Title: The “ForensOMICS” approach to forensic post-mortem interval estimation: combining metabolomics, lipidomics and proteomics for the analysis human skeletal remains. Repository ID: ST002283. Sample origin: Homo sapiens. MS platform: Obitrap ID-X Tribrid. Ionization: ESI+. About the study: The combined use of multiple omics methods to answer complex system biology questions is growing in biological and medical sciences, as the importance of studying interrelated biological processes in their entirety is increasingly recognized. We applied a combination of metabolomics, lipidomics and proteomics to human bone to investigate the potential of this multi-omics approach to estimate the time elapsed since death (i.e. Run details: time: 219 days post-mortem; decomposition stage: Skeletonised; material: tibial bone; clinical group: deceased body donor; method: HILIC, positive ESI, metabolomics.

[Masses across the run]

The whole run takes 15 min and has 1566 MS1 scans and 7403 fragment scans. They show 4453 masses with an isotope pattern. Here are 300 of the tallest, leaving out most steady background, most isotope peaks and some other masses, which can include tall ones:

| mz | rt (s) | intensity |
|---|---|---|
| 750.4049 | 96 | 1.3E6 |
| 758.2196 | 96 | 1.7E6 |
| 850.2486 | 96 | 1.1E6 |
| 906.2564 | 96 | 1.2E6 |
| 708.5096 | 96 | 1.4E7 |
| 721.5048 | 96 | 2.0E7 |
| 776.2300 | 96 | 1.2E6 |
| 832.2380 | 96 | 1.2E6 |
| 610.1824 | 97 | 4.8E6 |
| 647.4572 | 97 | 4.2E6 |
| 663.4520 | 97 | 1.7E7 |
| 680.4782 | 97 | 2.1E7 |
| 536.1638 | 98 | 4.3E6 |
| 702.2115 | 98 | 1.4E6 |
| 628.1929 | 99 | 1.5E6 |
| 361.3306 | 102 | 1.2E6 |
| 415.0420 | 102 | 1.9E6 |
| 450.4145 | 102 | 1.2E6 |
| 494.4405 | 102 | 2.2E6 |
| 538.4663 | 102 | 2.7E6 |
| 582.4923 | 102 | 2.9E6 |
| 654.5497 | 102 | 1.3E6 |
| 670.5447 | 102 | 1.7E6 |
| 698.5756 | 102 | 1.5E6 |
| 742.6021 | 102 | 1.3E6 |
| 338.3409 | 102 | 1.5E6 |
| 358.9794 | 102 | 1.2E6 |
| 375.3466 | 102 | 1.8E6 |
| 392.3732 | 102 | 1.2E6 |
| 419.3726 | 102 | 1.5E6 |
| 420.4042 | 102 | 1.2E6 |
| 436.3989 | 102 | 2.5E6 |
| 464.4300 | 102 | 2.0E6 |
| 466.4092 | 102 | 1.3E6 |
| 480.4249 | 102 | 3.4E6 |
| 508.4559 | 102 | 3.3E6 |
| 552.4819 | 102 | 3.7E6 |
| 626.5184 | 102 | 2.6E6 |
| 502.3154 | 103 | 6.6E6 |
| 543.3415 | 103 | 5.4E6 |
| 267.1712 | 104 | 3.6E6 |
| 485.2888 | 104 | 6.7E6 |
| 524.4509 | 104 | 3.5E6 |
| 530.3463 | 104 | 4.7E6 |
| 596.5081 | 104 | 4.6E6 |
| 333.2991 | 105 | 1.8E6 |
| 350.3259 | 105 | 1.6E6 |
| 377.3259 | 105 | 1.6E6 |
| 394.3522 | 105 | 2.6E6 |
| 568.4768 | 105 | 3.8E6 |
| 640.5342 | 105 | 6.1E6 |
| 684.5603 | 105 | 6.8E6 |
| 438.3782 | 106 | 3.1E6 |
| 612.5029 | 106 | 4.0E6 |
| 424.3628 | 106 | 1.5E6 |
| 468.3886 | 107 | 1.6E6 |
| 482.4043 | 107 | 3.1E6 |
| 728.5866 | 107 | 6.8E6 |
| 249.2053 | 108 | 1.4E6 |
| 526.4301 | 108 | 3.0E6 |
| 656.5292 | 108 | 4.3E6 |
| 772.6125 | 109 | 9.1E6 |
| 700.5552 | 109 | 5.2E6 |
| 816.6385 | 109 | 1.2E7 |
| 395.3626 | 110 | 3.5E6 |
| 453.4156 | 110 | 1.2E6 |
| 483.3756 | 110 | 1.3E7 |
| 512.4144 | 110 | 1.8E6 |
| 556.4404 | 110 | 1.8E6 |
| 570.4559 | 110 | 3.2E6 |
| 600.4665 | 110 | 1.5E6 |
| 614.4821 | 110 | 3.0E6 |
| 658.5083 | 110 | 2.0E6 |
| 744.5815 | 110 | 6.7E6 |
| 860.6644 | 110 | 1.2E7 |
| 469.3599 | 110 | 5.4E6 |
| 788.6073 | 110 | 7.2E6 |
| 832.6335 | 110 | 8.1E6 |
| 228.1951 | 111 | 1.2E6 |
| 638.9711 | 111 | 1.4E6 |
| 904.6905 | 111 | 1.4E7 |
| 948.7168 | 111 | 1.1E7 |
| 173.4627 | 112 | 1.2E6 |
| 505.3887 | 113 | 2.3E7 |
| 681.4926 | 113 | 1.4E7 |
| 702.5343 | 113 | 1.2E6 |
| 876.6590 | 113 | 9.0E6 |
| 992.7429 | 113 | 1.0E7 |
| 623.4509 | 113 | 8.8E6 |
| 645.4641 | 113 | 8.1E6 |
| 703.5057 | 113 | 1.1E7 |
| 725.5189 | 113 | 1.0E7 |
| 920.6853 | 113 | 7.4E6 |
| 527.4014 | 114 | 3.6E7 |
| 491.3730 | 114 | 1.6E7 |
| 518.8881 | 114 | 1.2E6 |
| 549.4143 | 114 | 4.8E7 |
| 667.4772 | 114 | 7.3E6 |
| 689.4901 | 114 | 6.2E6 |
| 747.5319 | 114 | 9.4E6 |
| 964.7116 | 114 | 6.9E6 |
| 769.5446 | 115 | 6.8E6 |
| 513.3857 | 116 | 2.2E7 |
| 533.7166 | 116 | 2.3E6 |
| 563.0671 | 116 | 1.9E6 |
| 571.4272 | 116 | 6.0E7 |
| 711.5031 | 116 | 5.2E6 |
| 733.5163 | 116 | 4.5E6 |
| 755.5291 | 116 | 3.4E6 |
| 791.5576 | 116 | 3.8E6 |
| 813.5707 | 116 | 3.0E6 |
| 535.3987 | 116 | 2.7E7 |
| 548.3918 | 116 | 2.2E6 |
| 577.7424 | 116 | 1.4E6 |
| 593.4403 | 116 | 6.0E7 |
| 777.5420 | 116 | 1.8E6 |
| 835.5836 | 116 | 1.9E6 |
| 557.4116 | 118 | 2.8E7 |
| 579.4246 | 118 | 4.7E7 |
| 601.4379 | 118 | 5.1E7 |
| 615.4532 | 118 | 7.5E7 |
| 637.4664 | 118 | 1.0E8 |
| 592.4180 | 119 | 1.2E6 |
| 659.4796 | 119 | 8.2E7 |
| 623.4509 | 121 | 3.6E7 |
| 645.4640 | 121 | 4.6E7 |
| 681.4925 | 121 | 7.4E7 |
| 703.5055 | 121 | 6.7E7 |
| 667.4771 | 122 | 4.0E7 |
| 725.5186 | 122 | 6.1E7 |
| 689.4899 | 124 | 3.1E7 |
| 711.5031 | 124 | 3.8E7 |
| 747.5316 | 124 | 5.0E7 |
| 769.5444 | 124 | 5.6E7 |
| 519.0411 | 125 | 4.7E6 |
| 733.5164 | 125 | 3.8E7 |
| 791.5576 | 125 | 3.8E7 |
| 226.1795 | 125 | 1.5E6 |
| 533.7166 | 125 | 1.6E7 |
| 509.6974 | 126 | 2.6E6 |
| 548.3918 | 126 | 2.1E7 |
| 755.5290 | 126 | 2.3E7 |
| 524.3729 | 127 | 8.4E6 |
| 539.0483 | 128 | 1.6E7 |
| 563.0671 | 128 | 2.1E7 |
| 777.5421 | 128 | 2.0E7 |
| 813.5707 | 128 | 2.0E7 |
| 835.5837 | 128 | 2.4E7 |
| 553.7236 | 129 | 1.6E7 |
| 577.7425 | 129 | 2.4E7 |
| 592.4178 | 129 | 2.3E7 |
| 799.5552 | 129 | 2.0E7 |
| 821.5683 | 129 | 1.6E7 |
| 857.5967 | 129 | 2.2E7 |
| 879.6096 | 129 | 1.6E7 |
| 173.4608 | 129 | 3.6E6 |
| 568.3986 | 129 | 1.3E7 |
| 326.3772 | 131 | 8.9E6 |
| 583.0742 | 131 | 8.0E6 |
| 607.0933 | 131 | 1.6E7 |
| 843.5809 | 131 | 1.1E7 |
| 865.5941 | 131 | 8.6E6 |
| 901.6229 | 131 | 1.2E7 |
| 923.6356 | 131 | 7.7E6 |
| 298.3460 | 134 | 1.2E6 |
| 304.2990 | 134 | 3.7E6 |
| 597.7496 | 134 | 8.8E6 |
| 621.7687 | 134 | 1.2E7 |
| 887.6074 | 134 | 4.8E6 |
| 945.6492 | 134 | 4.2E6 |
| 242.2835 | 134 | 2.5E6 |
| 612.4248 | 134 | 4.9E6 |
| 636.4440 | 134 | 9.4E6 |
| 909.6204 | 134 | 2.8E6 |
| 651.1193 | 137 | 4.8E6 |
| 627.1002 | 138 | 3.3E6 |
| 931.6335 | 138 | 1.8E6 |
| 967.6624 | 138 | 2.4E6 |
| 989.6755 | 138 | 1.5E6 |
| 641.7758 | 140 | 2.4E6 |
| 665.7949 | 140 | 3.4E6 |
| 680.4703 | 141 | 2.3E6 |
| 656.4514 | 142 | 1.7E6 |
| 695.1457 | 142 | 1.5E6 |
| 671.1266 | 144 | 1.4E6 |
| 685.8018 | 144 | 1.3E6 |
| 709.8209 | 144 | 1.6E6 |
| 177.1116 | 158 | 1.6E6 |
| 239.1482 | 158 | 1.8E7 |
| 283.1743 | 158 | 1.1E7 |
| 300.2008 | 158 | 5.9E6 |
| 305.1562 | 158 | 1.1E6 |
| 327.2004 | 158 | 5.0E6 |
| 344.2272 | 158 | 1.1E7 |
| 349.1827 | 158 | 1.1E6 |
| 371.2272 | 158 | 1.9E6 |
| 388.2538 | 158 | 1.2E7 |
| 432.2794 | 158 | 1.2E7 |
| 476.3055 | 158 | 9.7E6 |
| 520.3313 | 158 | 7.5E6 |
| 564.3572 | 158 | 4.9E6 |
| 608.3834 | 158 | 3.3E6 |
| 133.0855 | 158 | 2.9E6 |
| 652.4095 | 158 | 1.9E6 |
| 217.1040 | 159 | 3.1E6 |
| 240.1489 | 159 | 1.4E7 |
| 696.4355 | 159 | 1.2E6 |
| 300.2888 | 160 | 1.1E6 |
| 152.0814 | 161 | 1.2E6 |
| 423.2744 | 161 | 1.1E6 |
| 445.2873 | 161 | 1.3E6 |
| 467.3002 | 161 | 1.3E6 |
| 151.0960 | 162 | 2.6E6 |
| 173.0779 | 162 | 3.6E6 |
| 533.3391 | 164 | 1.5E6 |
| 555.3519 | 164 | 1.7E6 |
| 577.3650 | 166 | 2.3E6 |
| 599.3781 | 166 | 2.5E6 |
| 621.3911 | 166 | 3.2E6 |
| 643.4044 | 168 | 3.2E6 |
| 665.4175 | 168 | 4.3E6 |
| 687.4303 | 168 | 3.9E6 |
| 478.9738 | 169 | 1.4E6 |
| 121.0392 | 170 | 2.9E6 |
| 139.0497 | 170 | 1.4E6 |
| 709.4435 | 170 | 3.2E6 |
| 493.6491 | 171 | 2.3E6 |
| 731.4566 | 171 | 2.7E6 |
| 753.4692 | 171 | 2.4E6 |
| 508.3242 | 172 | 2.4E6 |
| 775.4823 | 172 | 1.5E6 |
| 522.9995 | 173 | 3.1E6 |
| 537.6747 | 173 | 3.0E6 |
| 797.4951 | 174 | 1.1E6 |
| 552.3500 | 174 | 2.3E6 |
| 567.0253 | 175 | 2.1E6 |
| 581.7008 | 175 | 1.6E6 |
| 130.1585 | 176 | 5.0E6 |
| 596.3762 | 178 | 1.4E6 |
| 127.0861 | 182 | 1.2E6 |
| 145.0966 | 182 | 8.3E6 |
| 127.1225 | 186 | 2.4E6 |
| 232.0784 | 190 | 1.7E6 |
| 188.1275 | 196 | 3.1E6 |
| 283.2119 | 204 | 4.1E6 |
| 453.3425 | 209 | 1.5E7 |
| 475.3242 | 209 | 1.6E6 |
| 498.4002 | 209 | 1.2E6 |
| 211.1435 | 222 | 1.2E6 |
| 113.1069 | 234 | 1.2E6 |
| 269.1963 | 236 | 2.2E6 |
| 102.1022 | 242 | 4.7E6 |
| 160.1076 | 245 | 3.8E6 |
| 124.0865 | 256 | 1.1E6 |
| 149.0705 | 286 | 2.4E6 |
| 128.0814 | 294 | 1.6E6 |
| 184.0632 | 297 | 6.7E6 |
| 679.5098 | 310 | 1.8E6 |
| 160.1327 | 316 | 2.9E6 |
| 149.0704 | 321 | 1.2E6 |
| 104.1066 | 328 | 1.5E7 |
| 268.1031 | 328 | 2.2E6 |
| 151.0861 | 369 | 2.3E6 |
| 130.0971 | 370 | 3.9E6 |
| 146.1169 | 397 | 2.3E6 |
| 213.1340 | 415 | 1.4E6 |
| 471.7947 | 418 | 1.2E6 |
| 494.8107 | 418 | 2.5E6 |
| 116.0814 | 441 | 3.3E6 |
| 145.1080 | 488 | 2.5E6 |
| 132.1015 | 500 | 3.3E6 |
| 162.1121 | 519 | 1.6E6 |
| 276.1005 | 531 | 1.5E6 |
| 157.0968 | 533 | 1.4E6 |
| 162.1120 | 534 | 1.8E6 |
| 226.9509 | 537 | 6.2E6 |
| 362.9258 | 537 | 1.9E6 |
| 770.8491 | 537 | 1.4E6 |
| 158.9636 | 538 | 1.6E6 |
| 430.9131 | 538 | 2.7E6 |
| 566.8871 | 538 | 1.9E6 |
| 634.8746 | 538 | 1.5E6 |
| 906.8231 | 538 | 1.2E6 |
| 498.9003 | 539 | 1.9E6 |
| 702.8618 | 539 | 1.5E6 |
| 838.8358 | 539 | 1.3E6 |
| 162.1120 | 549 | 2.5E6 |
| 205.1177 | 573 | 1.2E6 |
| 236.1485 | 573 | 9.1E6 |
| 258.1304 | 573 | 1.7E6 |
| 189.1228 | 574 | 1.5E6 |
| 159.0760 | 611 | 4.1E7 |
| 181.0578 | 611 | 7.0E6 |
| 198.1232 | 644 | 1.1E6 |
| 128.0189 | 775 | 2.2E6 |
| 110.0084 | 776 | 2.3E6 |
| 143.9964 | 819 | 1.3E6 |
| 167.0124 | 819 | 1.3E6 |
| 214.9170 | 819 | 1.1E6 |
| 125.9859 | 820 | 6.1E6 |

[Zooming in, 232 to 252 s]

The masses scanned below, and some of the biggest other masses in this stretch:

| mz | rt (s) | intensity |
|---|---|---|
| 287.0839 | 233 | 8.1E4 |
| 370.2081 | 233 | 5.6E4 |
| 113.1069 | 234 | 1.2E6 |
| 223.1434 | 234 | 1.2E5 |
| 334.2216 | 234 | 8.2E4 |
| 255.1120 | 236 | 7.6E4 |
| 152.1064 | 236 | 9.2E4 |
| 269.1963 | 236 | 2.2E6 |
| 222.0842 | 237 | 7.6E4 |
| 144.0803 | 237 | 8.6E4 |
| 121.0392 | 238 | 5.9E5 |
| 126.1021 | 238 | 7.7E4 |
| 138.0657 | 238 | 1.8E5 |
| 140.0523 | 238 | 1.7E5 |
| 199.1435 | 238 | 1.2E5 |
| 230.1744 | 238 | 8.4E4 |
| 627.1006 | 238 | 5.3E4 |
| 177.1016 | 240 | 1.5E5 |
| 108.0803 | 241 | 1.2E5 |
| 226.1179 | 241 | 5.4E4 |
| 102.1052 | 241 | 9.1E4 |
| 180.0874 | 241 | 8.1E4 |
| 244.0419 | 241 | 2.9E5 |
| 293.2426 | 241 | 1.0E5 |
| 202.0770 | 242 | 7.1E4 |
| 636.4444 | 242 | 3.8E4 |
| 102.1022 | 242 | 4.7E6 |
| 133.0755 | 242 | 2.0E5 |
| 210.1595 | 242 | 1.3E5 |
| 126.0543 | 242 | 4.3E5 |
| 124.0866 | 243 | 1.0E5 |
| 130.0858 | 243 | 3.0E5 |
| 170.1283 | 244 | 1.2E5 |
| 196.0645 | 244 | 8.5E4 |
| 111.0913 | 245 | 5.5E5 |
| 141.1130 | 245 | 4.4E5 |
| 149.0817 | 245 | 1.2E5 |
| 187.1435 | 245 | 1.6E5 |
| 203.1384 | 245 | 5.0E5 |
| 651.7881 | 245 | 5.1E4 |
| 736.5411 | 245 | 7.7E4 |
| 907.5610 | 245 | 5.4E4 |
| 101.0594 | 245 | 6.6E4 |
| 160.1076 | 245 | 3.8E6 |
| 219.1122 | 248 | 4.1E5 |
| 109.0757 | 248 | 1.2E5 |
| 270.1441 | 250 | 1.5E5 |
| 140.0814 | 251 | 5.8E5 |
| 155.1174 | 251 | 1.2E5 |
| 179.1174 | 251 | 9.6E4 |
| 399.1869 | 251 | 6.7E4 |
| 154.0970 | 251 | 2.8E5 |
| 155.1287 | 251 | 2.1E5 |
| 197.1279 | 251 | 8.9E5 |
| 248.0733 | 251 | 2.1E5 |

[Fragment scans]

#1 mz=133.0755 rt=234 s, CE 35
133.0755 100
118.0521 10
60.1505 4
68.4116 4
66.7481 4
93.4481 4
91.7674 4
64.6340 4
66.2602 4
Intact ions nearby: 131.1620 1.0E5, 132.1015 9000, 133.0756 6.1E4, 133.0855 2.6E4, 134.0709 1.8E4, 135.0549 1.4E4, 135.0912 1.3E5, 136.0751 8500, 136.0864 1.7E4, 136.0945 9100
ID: Ion formula C8H9N2+; adduct and structure open. A better scan would help confirm this.

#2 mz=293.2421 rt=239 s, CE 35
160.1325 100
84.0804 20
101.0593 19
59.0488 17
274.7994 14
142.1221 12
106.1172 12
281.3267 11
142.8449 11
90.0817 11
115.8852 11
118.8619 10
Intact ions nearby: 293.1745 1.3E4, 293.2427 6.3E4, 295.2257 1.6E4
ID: [M+H]+ of C14H32N2O4, probably Edetol, CC(O)CN(CCN(CC(C)O)CC(C)O)CC(C)O. Likely class: Organonitrogen compounds.
Structure candidates for C14H32N2O4 [M+H]+, most likely first:
- Edetol, CC(O)CN(CCN(CC(C)O)CC(C)O)CC(C)O (0.84)
- OCCCN(CCCO)CCN(CCCO)CCCO (0.06)
- none of these (0.10)
Peak formulas, by exact mass:
- 59.0488 = C3H7O+
- 84.0804 = C5H10N+
- 101.0593 = C5H9O2+
- 142.1221 = C8H16NO+
- 160.1325 = C8H18NO2+ from *CCN(CC(C)O)CC(C)O

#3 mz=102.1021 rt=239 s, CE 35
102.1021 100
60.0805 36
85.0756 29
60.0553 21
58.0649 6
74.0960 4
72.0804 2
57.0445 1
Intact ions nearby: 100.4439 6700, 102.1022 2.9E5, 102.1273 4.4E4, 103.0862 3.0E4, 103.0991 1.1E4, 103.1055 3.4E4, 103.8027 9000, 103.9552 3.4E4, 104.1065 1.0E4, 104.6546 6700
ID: Ion formula C4H12N3+; adduct and structure open. Likely class: Organonitrogen compounds.
Peak formulas, by exact mass:
- 58.0649 = C3H8N+ (loss of CH4N2)
- 60.0805 = C3H10N+ (loss of CH2N2)
- 85.0756 = C4H9N2+ (loss of NH3)
- 102.1021 = precursor

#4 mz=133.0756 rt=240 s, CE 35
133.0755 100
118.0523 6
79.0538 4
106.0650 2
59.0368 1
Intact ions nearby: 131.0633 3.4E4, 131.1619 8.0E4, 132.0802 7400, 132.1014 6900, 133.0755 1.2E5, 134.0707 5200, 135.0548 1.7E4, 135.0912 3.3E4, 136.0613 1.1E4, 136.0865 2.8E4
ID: [M+H]+ of C8H8N2; best candidate, uncertain: 5-Methylbenzimidazole, Cc1ccc2nc[nH]c2c1.
Structure candidates for C8H8N2 [M+H]+, most likely first:
- 5-Methylbenzimidazole, Cc1ccc2nc[nH]c2c1 (0.57)
- 4-methyl-1H-benzimidazole, Cc1cccc2[nH]cnc12 (0.13)
- none of these (0.30)
Peak formulas, by exact mass:
- 79.0538 = C6H7+ (loss of C2H2N2)
- 106.0650 = C7H8N+ (loss of HCN)
- 118.0523 = C7H6N2+•
- 133.0755 = precursor

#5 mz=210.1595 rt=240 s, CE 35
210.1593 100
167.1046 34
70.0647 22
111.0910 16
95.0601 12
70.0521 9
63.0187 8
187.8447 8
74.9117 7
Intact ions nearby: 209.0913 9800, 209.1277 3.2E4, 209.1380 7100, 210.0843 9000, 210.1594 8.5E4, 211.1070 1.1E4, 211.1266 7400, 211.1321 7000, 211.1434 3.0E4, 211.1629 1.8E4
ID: [M+H]+ of C11H19N3O; best candidate, uncertain: ethirimol, CCCCc1c(C)[nH]c(NCC)nc1=O.
Structure candidates for C11H19N3O [M+H]+, most likely first:
- ethirimol, CCCCc1c(C)[nH]c(NCC)nc1=O (0.61)
- none of these (0.39)
Peak formulas, by exact mass:
- 70.0647 = C4H8N+ (loss of C7H12N2O)
- 95.0601 = C5H7N2+ (loss of C6H13NO)
- 111.0910 = C6H11N2+ (loss of C5H9NO)
- 167.1046 = C8H13N3O+•
- 210.1593 = precursor

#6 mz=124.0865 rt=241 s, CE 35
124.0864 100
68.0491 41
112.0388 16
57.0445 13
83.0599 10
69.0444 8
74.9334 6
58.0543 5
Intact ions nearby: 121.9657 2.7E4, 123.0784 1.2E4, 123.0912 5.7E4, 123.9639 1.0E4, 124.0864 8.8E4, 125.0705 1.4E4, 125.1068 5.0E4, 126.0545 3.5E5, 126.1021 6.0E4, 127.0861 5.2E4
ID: C6H10N3+; most likely C6H9N3 as [M+H]+. No structure assigned.
Peak formulas, by exact mass:
- 57.0445 = C2H5N2+ (loss of C4H5N)
- 68.0491 = C4H6N+ (loss of C2H4N2)
- 69.0444 = C3H5N2+ (loss of C3H5N)
- 83.0599 = C4H7N2+ (loss of C2H3N)
- 124.0864 = precursor

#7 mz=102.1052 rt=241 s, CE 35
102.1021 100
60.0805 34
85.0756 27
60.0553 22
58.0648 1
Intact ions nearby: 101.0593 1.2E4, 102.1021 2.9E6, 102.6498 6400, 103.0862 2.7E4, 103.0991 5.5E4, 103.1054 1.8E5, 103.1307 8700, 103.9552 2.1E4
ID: Unassigned. The spectrum may be mixed.

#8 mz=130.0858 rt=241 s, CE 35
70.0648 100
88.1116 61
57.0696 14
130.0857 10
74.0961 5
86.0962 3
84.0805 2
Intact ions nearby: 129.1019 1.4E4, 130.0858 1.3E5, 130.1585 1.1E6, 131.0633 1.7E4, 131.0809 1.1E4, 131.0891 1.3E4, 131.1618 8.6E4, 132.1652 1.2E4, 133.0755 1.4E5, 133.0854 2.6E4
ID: C6H12NO2+; most likely C6H11NO2 as [M+H]+. No structure assigned.
Peak formulas, by exact mass:
- 57.0696 = C4H9+ (loss of C2H3NO2)
- 70.0648 = C4H8N+ (loss of C2H4O2)
- 74.0961 = C4H12N+ (loss of C2O2)
- 130.0857 = precursor

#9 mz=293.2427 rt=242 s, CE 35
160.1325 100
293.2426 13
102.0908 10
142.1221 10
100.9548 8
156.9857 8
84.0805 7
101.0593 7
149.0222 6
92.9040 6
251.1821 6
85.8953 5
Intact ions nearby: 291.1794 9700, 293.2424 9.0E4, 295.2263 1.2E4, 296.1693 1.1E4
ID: C14H32N2O4, seen as [M+H]+; assigned to Edetol, CC(O)CN(CCN(CC(C)O)CC(C)O)CC(C)O.
Structure candidates for C14H32N2O4 [M+H]+, most likely first:
- Edetol, CC(O)CN(CCN(CC(C)O)CC(C)O)CC(C)O (0.90)
- none of these (0.10)
Peak formulas, by exact mass:
- 84.0805 = C5H10N+
- 101.0593 = C5H9O2+
- 102.0908 = C5H12NO+ (loss of C9H21NO3)
- 142.1221 = C8H16NO+
- 160.1325 = C8H18NO2+ from *CCN(CC(C)O)CC(C)O
- 293.2426 = precursor

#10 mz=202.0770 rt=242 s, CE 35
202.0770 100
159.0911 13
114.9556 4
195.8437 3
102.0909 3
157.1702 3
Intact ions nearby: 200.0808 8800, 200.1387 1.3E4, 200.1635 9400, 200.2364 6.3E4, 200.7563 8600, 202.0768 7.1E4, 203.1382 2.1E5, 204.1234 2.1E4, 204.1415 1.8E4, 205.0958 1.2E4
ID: Unknown.

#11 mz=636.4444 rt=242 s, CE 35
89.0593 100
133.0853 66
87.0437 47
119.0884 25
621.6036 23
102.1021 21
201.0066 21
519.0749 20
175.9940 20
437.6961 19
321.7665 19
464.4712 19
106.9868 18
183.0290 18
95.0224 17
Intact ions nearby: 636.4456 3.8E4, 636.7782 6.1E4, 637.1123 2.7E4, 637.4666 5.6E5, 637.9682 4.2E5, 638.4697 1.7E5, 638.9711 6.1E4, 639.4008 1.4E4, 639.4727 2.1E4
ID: No confident match or formula. The spectrum may be mixed.

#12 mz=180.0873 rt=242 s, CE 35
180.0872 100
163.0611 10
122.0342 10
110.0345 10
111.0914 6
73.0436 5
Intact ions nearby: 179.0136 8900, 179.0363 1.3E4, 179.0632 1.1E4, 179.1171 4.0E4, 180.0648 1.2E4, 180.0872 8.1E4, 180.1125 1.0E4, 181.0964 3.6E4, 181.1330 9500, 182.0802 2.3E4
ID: C7H10N5O+; most likely C7H9N5O as [M+H]+. No structure assigned.
Structure candidates for C7H9N5O [M+H]+, most likely first:
- CN(C)c1nc2nc[nH]c2c(=O)[nH]1 (0.40)
- 7-deaza-7-aminomethyl-guanine, NCc1c[nH]c2[nH]c(N)nc(=O)c12 (0.31)
- none of these (0.29)
Peak formulas, by exact mass:
- 110.0345 = C4H4N3O+ (loss of C3H6N2)
- 122.0342 = C5H4N3O+ (loss of C2H6N2)
- 163.0611 = C7H7N4O+ (loss of NH3)
- 180.0872 = precursor

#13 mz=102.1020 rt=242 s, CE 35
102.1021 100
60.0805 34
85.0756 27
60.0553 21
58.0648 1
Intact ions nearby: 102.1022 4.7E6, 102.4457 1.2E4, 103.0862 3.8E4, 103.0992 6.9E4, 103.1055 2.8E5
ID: [M+H]+ of C4H11N3; best candidate, uncertain: 2-propylguanidine, CCCN=C(N)N.
Structure candidates for C4H11N3 [M+H]+, most likely first:
- 2-propylguanidine, CCCN=C(N)N (0.53)
- none of these (0.47)
Peak formulas, by exact mass:
- 60.0805 = C3H10N+ (loss of CH2N2)
- 85.0756 = C4H9N2+ (loss of NH3)
- 102.1021 = precursor

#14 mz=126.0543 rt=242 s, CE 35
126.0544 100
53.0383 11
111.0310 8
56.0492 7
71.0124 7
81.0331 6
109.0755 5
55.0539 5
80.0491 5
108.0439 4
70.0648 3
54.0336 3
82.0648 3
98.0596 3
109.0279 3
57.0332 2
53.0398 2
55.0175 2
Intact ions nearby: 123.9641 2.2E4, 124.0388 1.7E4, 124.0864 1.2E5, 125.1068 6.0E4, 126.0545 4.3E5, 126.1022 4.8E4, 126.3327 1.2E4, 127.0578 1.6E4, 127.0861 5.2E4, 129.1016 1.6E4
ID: Ion formula C6H8NO2+; adduct and structure open.
Peak formulas, by exact mass:
- 53.0383 = C4H5+ (loss of C2H3NO2)
- 54.0336 = C3H4N+ (loss of C3H4O2)
- 55.0175 = C3H3O+ (loss of C3H5NO)
- 55.0539 = C4H7+ (loss of C2HNO2)
- 56.0492 = C3H6N+ (loss of C3H2O2)
- 57.0332 = C3H5O+ (loss of C3H3NO)
- 70.0648 = C4H8N+ (loss of C2O2)
- 71.0124 = C3H3O2+ (loss of C3H5N)
- 80.0491 = C5H6N+ (loss of CH2O2)
- 81.0331 = C5H5O+ (loss of CH3NO)
- 82.0648 = C5H8N+ (loss of CO2)
- 98.0596 = C5H8NO+ (loss of CO)
- 108.0439 = C6H6NO+ (loss of H2O)
- 109.0279 = C6H5O2+ (loss of NH3)
- 111.0310 = C5H5NO2+•
- 126.0544 = precursor

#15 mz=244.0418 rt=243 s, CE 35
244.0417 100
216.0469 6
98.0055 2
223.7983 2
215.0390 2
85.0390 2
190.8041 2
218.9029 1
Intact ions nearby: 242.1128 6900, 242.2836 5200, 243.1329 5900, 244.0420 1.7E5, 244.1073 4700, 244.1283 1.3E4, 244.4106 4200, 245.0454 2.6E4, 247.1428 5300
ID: Best ion formula, uncertain: C13H10NO2S+.
Peak formulas, by exact mass:
- 98.0055 = C4H4NS+ (loss of C9H6O2)
- 215.0390 = C12H9NOS+•
- 216.0469 = C12H10NOS+ (loss of CO)
- 244.0417 = precursor

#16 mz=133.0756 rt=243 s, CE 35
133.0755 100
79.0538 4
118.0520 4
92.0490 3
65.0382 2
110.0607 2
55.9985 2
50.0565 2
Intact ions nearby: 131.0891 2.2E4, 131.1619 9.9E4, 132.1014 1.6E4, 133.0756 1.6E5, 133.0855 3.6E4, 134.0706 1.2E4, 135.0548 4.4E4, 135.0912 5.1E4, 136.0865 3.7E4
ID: Ion formula C8H9N2+; adduct and structure open.
Peak formulas, by exact mass:
- 65.0382 = C5H5+ (loss of C3H4N2)
- 79.0538 = C6H7+ (loss of C2H2N2)
- 92.0490 = C6H6N+ (loss of C2H3N)
- 118.0520 = C7H6N2+•
- 133.0755 = precursor

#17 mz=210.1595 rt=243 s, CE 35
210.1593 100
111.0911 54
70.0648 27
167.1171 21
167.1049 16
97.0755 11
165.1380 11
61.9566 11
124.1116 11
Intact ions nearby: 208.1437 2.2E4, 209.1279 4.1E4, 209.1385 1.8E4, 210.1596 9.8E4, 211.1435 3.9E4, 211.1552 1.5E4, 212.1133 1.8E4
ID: Best ion formula, uncertain: C11H20N3O+.
Peak formulas, by exact mass:
- 70.0648 = C4H8N+ (loss of C7H12N2O)
- 97.0755 = C5H9N2+ (loss of C6H11NO)
- 111.0911 = C6H11N2+ (loss of C5H9NO)
- 124.1116 = C8H14N+ (loss of C3H6N2O)
- 165.1380 = C10H17N2+ (loss of CH3NO)
- 167.1049 = C8H13N3O+•
- 167.1171 = C9H15N2O+ (loss of C2H5N)
- 210.1593 = precursor

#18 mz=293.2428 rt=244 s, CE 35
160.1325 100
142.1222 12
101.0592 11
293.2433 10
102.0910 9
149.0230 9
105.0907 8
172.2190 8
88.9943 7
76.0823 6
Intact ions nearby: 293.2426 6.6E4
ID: C14H32N2O4, seen as [M+H]+; assigned to Edetol, CC(O)CN(CCN(CC(C)O)CC(C)O)CC(C)O.
Structure candidates for C14H32N2O4 [M+H]+, most likely first:
- Edetol, CC(O)CN(CCN(CC(C)O)CC(C)O)CC(C)O (0.91)
- none of these (0.09)
Peak formulas, by exact mass:
- 101.0592 = C5H9O2+
- 102.0910 = C5H12NO+ (loss of C9H21NO3)
- 105.0907 = C5H13O2+ (loss of C9H20N2O2)
- 142.1222 = C8H16NO+
- 160.1325 = C8H18NO2+ from *CCN(CC(C)O)CC(C)O
- 293.2433 = precursor

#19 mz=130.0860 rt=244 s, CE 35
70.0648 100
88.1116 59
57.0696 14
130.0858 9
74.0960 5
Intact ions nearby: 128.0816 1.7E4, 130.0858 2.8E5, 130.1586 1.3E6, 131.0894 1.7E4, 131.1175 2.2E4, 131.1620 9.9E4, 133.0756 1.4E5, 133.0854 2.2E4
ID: C6H12NO2+; most likely C6H11NO2 as [M+H]+. No structure assigned.
Peak formulas, by exact mass:
- 57.0696 = C4H9+ (loss of C2H3NO2)
- 70.0648 = C4H8N+ (loss of C2H4O2)
- 74.0960 = C4H12N+ (loss of C2O2)
- 130.0858 = precursor

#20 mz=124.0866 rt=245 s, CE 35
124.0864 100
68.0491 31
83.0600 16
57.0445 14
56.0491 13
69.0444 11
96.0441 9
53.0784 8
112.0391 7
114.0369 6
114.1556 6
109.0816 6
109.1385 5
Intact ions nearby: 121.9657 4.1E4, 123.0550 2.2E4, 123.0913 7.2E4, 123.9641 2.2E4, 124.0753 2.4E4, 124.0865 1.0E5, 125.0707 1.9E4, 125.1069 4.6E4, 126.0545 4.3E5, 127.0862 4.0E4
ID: Ion formula C6H10N3+; adduct and structure open.
Peak formulas, by exact mass:
- 56.0491 = C3H6N+ (loss of C3H4N2)
- 57.0445 = C2H5N2+ (loss of C4H5N)
- 68.0491 = C4H6N+ (loss of C2H4N2)
- 69.0444 = C3H5N2+ (loss of C3H5N)
- 83.0600 = C4H7N2+ (loss of C2H3N)
- 124.0864 = precursor

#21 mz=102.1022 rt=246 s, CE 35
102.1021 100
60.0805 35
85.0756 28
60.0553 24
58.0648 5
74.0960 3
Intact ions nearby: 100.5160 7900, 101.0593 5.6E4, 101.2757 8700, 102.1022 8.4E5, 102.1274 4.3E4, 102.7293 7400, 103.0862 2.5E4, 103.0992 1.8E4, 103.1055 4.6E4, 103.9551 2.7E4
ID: Ion formula C4H12N3+; adduct and structure open. Likely class: Organonitrogen compounds.
Peak formulas, by exact mass:
- 58.0648 = C3H8N+ (loss of CH4N2)
- 60.0805 = C3H10N+ (loss of CH2N2)
- 85.0756 = C4H9N2+ (loss of NH3)
- 102.1021 = precursor

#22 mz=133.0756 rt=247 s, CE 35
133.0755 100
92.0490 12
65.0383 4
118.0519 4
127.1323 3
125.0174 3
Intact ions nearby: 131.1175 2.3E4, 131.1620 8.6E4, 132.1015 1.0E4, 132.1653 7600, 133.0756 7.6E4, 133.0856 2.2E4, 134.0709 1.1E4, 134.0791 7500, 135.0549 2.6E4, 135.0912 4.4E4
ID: Ion formula C8H9N2+; adduct and structure open.
Peak formulas, by exact mass:
- 65.0383 = C5H5+ (loss of C3H4N2)
- 92.0490 = C6H6N+ (loss of C2H3N)
- 118.0519 = C7H6N2+•
- 133.0755 = precursor

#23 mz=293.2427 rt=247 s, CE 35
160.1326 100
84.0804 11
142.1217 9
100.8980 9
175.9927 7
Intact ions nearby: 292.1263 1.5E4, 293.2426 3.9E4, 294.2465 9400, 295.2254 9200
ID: C14H32N2O4, seen as [M+H]+; assigned to Edetol, CC(O)CN(CCN(CC(C)O)CC(C)O)CC(C)O. Likely class: Organonitrogen compounds.
Structure candidates for C14H32N2O4 [M+H]+, most likely first:
- Edetol, CC(O)CN(CCN(CC(C)O)CC(C)O)CC(C)O (0.94)
- none of these (0.06)
Peak formulas, by exact mass:
- 84.0804 = C5H10N+
- 142.1217 = C8H16NO+
- 160.1326 = C8H18NO2+ from *CCN(CC(C)O)CC(C)O

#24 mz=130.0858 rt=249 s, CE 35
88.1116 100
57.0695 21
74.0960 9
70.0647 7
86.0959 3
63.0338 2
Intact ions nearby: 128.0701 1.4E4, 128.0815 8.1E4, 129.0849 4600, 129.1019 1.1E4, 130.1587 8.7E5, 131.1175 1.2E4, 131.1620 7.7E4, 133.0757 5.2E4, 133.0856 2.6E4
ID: Ion formula C6H12NO2+; adduct and structure open. The spectrum may be mixed.

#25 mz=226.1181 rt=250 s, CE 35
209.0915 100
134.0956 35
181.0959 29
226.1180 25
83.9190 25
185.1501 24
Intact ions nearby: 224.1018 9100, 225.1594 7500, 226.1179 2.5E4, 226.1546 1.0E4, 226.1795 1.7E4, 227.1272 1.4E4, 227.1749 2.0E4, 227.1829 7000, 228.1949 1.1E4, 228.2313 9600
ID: Best ion formula, uncertain: C10H16N3O3+. The spectrum may be mixed.
Peak formulas, by exact mass:
- 134.0956 = C9H12N+ (loss of CH4N2O3)
- 181.0959 = C9H13N2O2+ (loss of CH3NO)
- 209.0915 = C10H13N2O3+ (loss of NH3)
- 226.1180 = precursor

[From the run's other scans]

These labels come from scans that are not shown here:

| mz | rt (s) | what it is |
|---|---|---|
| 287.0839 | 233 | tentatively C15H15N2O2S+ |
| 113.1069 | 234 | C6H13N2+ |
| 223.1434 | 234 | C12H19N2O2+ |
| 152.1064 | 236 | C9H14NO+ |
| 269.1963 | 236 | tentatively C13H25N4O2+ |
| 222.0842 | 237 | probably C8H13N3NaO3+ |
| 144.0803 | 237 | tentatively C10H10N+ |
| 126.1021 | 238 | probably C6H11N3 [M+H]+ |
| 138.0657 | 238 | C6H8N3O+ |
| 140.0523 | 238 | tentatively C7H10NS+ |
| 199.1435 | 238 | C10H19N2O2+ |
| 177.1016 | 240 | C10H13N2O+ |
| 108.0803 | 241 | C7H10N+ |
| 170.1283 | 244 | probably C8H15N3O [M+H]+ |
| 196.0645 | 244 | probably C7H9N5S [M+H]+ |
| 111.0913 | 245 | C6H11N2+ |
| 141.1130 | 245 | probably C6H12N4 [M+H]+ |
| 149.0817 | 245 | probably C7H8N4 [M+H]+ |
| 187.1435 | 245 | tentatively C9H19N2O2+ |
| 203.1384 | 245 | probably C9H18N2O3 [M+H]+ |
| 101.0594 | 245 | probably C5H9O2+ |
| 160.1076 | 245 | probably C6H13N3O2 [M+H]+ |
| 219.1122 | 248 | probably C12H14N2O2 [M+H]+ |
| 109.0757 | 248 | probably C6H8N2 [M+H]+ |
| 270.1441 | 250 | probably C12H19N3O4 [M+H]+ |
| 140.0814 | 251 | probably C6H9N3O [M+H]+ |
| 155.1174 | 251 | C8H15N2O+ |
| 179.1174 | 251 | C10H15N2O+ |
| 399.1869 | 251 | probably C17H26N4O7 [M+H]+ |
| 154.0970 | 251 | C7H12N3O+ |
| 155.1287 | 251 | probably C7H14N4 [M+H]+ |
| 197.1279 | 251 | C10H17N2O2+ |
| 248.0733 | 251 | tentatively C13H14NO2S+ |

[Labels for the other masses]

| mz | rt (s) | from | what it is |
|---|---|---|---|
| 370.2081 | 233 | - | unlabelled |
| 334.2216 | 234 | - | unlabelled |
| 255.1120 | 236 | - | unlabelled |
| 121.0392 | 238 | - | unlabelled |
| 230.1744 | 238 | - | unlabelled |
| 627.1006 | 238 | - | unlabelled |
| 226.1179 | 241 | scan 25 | tentatively C10H16N3O3+ (the spectrum may be mixed) |
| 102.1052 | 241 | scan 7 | unlabelled |
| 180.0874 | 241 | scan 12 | probably C7H9N5O [M+H]+ |
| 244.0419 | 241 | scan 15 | tentatively C13H10NO2S+ |
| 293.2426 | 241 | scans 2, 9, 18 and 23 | likely Edetol, C14H32N2O4 [M+H]+, usually a lab contaminant |
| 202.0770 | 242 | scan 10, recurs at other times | unlabelled (perhaps background, or a peak's tail) |
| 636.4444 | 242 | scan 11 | unlabelled |
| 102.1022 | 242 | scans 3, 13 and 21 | tentatively 2-propylguanidine, C4H11N3 [M+H]+ |
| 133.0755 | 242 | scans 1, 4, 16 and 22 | tentatively 5-Methylbenzimidazole, C8H8N2 [M+H]+ |
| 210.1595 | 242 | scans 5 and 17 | tentatively ethirimol, C11H19N3O [M+H]+ |
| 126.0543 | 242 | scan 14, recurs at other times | C6H8NO2+ (perhaps background, or a peak's tail) |
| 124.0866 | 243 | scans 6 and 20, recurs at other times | probably C6H9N3 [M+H]+ (perhaps background, or a peak's tail) |
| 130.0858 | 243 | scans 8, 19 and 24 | probably C6H11NO2 [M+H]+ |
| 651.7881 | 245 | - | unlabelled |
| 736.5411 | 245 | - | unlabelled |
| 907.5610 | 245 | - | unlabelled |